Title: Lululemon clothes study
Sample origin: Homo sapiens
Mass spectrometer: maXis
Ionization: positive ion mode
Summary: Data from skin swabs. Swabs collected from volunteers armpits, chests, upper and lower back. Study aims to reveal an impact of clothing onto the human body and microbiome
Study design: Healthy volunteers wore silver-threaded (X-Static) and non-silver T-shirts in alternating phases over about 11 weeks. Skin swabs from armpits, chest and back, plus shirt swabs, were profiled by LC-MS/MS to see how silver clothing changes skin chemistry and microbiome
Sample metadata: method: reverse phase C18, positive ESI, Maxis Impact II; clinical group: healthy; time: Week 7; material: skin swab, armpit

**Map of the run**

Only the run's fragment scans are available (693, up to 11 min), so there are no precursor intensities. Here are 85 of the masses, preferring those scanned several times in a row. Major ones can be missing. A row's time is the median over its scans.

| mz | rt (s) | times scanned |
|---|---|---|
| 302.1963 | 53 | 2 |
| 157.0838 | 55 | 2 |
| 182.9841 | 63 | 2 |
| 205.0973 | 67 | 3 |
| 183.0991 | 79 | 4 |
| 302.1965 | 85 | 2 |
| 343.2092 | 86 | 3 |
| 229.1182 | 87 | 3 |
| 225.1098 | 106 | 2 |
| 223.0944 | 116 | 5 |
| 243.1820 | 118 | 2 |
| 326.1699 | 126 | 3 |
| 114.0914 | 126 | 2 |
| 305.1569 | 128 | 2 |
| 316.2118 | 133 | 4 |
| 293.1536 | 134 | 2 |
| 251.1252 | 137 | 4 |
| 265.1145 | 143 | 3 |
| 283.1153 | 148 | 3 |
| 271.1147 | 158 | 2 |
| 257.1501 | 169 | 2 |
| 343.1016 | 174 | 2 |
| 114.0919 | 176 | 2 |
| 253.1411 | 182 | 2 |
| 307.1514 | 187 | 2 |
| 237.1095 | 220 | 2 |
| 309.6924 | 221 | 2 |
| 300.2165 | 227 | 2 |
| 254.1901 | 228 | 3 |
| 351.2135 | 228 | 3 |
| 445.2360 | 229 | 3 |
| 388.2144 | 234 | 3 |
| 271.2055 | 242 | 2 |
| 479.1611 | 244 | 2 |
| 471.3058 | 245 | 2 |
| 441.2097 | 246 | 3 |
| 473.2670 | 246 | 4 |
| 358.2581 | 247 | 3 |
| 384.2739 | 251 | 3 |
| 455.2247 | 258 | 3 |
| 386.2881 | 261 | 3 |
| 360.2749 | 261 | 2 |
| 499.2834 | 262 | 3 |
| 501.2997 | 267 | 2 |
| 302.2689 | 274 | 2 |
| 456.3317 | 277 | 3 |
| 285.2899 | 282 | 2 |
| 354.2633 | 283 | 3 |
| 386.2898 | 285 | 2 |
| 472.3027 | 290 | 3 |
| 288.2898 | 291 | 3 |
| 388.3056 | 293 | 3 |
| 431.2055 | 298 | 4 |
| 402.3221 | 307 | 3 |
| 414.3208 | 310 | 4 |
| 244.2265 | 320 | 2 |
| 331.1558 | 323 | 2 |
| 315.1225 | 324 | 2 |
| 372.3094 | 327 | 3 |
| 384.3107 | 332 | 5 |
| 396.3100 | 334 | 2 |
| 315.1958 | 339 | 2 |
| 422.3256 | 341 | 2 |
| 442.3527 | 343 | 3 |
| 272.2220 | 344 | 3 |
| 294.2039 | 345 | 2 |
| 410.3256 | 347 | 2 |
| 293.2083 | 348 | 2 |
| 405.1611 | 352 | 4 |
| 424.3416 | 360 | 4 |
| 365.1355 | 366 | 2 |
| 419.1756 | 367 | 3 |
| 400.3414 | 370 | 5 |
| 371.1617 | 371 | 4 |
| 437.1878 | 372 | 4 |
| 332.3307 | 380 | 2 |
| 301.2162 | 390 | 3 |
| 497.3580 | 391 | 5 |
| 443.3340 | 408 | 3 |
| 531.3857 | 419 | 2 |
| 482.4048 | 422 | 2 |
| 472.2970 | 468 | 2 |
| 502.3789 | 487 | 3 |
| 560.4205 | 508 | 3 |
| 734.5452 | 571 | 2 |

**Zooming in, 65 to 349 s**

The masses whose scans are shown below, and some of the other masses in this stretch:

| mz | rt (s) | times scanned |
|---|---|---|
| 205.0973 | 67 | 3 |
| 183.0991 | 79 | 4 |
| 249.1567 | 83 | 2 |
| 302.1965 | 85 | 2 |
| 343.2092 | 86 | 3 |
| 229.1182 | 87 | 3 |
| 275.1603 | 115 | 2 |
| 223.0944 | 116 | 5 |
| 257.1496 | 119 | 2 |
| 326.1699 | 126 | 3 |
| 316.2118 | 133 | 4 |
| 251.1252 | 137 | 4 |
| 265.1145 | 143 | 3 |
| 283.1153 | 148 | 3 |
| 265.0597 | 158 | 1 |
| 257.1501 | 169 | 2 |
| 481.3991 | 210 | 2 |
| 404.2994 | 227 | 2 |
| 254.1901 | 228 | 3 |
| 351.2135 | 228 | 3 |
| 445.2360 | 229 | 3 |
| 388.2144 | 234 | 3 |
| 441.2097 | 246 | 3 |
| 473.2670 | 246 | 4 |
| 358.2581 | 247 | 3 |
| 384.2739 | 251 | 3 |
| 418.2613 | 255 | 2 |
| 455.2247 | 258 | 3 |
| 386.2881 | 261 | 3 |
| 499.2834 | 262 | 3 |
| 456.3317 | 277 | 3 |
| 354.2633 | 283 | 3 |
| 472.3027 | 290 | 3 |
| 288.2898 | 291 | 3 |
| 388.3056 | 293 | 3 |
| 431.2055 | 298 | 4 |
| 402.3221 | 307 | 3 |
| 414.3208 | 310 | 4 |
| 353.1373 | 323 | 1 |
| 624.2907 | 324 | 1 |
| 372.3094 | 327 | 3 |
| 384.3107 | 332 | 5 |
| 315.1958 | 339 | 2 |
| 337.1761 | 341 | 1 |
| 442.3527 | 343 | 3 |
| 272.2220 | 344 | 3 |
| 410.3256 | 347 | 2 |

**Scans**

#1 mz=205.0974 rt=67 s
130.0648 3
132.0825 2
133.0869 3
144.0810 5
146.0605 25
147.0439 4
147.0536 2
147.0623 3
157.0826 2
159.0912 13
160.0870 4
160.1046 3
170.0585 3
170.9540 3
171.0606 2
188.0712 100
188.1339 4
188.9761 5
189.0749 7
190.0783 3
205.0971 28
Formula C11H12N2O2, ion [M+H]+. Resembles Tryptophan (NC(Cc1c[nH]c2ccccc12)C(=O)O) but not peak for peak; possibly an isomer. The isomer O=C(O)CNCc1c[nH]c2ccccc12 fits about as well.
Peaks: m/z 132.0825 C9H10N+; m/z 144.0810 C10H10N+; m/z 146.0605 C9H8NO+; m/z 159.0912 C10H11N2+; m/z 170.0585 C11H8NO+; m/z 188.0712 C11H10NO2+; m/z 205.0971 precursor

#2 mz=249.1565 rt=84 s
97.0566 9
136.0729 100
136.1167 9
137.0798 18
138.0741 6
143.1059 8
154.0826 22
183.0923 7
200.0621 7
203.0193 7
Composition C12H22N2NaO2+; not identified further. Confidence 0.98.
Peaks: m/z 136.0729 C6H11NNaO+; m/z 143.1059 C8H15O2+; m/z 154.0826 C6H13NNaO2+

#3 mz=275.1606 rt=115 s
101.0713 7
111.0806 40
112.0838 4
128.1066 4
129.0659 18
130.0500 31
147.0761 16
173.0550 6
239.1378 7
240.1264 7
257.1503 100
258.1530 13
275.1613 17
[M+H]+ of C12H22N2O5; best candidate, uncertain: N(2)-(3-hydroxy-3-methylhexanoyl)-glutamine, CCCC(C)(O)CC(=O)NC(CCC(N)=O)C(=O)O. Confidence 0.60. Likely class: Carboxylic acids and derivatives.
Peaks: m/z 101.0713 C4H9N2O+; m/z 111.0806 C7H11O+; m/z 129.0659 C5H9N2O2+; m/z 130.0500 C5H8NO3+; m/z 147.0761 C5H11N2O3+; m/z 173.0550 C6H9N2O4+; m/z 239.1378 C12H19N2O3+; m/z 257.1503 C12H21N2O4+; m/z 275.1613 precursor
Candidates for C12H22N2O5 [M+H]+, with the chance of each: N(2)-(3-hydroxy-3-methylhexanoyl)-glutamine, CCCC(C)(O)CC(=O)NC(CCC(N)=O)C(=O)O: 60%; other: 40%

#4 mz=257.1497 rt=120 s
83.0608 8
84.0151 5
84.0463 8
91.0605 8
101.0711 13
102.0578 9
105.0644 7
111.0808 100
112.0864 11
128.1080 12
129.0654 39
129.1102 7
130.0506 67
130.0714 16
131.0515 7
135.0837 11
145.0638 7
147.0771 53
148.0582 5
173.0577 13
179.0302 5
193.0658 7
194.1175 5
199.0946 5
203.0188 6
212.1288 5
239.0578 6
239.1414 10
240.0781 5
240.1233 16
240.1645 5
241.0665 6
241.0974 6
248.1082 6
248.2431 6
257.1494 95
Comes out with scan 3, and together they fit one molecule, C12H22N2O5, as [M+H]+ there and [M+H-H2O]+ here. So this ion is probably C12H21N2O4+.
Peaks: m/z 83.0608 C4H7N2+; m/z 84.0463 C4H6NO+; m/z 101.0711 C4H9N2O+; m/z 105.0644 C3H9N2O2+; m/z 111.0808 C7H11O+; m/z 128.1080 C7H14NO+; m/z 129.0654 C5H9N2O2+; m/z 130.0506 C5H8NO3+; m/z 145.0638 C10H9O+; m/z 147.0771 C5H11N2O3+; m/z 173.0577 C6H9N2O4+; m/z 194.1175 C11H16NO2+; m/z 199.0946 C10H15O4+; m/z 212.1288 C11H18NO3+; m/z 239.1414 C12H19N2O3+; m/z 240.1233 C12H18NO4+; m/z 257.1494 precursor

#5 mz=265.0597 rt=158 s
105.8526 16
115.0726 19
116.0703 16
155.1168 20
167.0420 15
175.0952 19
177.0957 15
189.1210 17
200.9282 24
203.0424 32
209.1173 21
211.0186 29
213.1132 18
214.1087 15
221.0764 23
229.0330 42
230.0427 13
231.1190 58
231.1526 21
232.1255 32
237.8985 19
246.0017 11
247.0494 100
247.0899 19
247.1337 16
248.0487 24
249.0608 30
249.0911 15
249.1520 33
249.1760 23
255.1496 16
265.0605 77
Precursor loses H2O to 247.0494. Low-mass fragments fit 116.0703 C5H10NO2+. No confident formula. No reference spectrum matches.

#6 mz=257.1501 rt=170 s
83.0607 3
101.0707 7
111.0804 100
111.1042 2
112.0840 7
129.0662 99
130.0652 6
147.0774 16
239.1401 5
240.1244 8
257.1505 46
Composition C12H21N2O4+; not identified further. Confidence 1.00. Likely class: Carboxylic acids and derivatives.
Peaks: m/z 101.0707 C4H9N2O+; m/z 111.0804 C7H11O+; m/z 129.0662 C5H9N2O2+; m/z 130.0652 C9H8N+; m/z 147.0774 C5H11N2O3+; m/z 239.1401 C12H19N2O3+; m/z 240.1244 C12H18NO4+; m/z 257.1505 precursor

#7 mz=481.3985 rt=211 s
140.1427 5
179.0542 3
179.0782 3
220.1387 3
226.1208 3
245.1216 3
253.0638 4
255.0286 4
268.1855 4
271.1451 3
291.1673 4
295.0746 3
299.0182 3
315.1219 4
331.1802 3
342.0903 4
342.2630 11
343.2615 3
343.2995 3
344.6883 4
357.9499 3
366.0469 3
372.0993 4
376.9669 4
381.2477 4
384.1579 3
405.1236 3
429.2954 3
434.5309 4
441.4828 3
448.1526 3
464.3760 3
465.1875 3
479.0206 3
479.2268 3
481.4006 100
Precursor loses NH3 to 464.3760. Low-mass fragments fit 140.1427 C9H18N+. No confident formula. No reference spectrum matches.

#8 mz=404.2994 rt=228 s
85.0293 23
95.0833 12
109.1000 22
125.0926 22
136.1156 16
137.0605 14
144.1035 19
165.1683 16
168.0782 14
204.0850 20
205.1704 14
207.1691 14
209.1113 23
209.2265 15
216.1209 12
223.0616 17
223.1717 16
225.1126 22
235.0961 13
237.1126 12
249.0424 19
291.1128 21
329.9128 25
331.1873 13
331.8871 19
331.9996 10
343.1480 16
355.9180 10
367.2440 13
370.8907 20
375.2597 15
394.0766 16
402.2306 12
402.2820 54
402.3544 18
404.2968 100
Lipid: CAR 14:0;O2 (C21H41NO6, [M+H]+). The places of the oxygens and of any double bond are not determined.
Peaks: m/z 85.0293 C4H5O2+; m/z 109.1000 C8H13+; m/z 137.0605 C8H9O2+; m/z 144.1035 C7H14NO2+; m/z 204.0850 C8H14NO5+; m/z 209.2265 C15H29+; m/z 216.1209 C10H18NO4+; m/z 404.2968 precursor

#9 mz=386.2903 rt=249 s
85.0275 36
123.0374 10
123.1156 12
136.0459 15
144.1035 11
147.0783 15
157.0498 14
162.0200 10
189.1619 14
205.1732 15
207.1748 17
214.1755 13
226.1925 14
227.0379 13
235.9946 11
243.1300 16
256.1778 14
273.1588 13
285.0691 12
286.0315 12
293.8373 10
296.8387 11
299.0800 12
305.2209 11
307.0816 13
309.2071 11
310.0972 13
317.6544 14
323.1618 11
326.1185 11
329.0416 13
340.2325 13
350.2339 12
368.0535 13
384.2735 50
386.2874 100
[M+H]+ of CAR 14:1;O, C21H39NO5 (rule-based lipid annotation).
Peaks: m/z 85.0275 C4H5O2+; m/z 123.1156 C9H15+; m/z 144.1035 C7H14NO2+; m/z 157.0498 C7H9O4+; m/z 189.1619 C14H21+; m/z 207.1748 C14H23O+; m/z 309.2071 C18H29O4+; m/z 386.2874 precursor

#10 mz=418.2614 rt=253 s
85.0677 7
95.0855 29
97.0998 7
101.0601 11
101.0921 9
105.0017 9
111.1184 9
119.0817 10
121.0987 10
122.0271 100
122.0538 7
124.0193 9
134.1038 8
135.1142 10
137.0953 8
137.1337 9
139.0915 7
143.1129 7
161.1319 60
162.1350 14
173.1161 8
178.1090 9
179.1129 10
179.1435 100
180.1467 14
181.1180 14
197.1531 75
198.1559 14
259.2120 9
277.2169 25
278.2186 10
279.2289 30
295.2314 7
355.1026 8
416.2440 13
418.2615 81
Likely formula C21H39NO5S ([M+H]+, ion C21H40NO5S+). Confidence 0.90.
Peaks: m/z 95.0855 C7H11+; m/z 97.0998 C7H13+; m/z 101.0601 C5H9O2+; m/z 105.0017 C3H5O2S+; m/z 111.1184 C8H15+; m/z 122.0271 C3H8NO2S+; m/z 137.0953 C9H13O+; m/z 137.1337 C10H17+; m/z 161.1319 C12H17+; m/z 173.1161 C9H17O3+; m/z 178.1090 C7H16NO4+; m/z 179.1435 C12H19O+; m/z 197.1531 C12H21O2+; m/z 259.2120 C15H31OS+; m/z 279.2289 C18H31O2+; m/z 418.2615 precursor

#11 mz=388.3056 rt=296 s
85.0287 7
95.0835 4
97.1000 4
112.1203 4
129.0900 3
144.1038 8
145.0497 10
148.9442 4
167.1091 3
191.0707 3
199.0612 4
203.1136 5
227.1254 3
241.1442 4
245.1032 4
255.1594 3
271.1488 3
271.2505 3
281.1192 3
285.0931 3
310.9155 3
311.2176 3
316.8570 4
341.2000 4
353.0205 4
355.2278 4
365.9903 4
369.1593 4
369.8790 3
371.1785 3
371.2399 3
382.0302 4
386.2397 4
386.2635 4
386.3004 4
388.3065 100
Lipid: CAR 14:0;O (C21H41NO5, [M+H]+).
Peaks: m/z 85.0287 C4H5O2+; m/z 97.1000 C7H13+; m/z 129.0900 C7H13O2+; m/z 144.1038 C7H14NO2+; m/z 145.0497 C6H9O4+; m/z 388.3065 precursor

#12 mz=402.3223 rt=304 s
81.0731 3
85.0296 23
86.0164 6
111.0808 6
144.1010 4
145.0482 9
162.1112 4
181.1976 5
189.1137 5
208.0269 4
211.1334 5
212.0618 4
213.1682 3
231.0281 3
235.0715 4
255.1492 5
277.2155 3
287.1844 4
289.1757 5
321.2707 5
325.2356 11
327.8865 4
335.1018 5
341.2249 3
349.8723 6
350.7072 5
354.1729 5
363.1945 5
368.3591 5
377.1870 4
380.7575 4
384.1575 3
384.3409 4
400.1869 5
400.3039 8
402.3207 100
[M+H]+ of CAR 15:0;O, C22H43NO5 (rule-based lipid annotation).
Peaks: m/z 85.0296 C4H5O2+; m/z 111.0808 C7H11O+; m/z 144.1010 C7H14NO2+; m/z 145.0482 C6H9O4+; m/z 162.1112 C7H16NO3+; m/z 189.1137 C9H17O4+; m/z 211.1334 C12H19O3+; m/z 287.1844 C15H27O5+; m/z 325.2356 C19H33O4+; m/z 402.3207 precursor

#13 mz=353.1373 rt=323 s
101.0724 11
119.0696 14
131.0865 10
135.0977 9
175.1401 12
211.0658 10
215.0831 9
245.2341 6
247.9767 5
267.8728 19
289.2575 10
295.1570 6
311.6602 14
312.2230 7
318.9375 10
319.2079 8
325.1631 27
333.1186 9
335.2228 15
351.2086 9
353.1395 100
Low-mass fragments fit 119.0696 C5H11O3+, 101.0724 C4H9N2O+. No confident formula. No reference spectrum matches.

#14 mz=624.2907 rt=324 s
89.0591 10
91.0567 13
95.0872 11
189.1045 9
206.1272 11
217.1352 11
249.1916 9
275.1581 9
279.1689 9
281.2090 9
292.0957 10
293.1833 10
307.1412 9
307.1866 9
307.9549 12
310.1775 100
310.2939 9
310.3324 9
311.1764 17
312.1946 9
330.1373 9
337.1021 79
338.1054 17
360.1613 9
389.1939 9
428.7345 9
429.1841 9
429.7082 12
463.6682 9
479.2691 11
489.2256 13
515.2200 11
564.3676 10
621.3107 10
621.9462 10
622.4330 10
Low-mass fragments fit 95.0872 C7H11+, 89.0591 C4H9O2+. No confident formula. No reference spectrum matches.

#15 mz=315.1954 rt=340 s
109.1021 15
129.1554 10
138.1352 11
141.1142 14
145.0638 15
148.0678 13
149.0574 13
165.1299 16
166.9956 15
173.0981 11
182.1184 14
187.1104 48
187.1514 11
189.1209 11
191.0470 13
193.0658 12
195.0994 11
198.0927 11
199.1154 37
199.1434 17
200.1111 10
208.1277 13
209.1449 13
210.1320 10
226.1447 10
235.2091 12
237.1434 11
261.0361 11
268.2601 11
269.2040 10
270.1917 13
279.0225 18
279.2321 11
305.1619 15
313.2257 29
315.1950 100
Best ion formula, uncertain: C20H27O3+. Some main peaks are unassigned, so the spectrum may be mixed.

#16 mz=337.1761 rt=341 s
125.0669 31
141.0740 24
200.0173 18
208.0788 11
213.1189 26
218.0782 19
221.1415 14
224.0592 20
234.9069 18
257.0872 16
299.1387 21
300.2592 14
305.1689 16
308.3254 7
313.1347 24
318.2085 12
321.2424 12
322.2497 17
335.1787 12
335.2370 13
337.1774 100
Best ion formula, uncertain: C20H26NaO3+. Another ion of the same compound would help confirm this. Some main peaks are unassigned, so the spectrum may be mixed.

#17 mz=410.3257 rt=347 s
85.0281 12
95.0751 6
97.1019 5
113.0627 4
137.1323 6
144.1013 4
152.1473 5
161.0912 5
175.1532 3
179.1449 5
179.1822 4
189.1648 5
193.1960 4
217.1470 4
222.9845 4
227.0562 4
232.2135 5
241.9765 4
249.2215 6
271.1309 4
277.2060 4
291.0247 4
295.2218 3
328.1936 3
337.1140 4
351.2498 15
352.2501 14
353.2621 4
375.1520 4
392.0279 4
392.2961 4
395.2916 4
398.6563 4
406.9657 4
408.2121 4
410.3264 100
Fragments are those of a acylcarnitine. Mass fits CAR 17:2, C24H43NO4, as [M+H]+.
Peaks: m/z 85.0281 C4H5O2+; m/z 97.1019 C7H13+; m/z 137.1323 C10H17+; m/z 144.1013 C7H14NO2+; m/z 179.1449 C12H19O+; m/z 189.1648 C14H21+; m/z 193.1960 C14H25+; m/z 249.2215 C17H29O+; m/z 351.2498 C21H35O4+; m/z 352.2501 C20H34NO4+; m/z 410.3264 precursor

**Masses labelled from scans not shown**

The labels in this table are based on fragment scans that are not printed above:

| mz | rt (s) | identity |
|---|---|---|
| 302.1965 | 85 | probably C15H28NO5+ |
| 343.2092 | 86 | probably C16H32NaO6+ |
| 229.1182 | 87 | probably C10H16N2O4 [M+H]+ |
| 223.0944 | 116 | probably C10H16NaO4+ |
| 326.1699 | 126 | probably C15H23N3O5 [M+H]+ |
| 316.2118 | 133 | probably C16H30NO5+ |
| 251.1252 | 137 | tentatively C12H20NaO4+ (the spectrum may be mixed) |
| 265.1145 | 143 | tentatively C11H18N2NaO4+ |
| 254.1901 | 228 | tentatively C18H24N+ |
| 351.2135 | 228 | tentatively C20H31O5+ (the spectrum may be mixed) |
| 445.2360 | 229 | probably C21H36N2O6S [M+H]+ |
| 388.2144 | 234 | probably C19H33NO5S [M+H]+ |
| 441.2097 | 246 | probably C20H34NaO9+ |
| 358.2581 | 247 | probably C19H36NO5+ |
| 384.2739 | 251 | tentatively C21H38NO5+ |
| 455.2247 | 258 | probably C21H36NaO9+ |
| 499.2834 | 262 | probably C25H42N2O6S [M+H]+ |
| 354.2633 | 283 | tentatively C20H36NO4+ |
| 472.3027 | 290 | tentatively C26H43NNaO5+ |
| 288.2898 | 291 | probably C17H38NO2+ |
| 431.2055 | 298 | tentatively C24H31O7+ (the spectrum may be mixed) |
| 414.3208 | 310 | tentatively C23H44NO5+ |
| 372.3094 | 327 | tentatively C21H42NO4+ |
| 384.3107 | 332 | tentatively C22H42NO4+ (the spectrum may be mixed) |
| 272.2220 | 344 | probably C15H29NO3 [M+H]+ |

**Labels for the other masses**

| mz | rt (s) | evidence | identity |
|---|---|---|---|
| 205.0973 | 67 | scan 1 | tentatively Tryptophan or an isomer, C11H12N2O2 [M+H]+ |
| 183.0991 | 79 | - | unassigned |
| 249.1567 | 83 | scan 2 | C12H22N2NaO2+ |
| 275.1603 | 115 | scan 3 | tentatively N(2)-(3-hydroxy-3-methylhexanoyl)-glutamine, C12H22N2O5 [M+H]+ |
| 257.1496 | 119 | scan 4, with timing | probably [M+H-H2O]+ of the molecule that gives 275.1603 (tentatively N(2)-(3-hydroxy-3-methylhexanoyl)-glutamine) |
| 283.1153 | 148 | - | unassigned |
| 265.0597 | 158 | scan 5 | unassigned |
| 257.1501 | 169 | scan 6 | C12H21N2O4+ |
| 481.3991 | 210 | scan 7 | unassigned |
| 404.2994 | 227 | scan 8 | CAR 14:0;O2, C21H41NO6 [M+H]+ |
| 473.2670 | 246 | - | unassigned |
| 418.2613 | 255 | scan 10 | probably C21H39NO5S [M+H]+ |
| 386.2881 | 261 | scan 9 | CAR 14:1;O, C21H39NO5 [M+H]+ |
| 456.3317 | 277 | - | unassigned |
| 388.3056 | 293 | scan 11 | CAR 14:0;O, C21H41NO5 [M+H]+ |
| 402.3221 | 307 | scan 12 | CAR 15:0;O, C22H43NO5 [M+H]+ |
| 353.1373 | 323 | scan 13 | unassigned |
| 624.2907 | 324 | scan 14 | unassigned |
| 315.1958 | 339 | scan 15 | tentatively C20H27O3+ (the spectrum may be mixed) |
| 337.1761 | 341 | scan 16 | tentatively C20H26NaO3+ (the spectrum may be mixed) |
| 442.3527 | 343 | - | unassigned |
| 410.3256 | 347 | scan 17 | CAR 17:2, C24H43NO4 [M+H]+ |

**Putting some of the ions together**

- At 115 s, 2 masses probably come from one molecule, tentatively N(2)-(3-hydroxy-3-methylhexanoyl)-glutamine (C12H22N2O5): 275.1603 [M+H]+ and 257.1496 [M+H-H2O]+.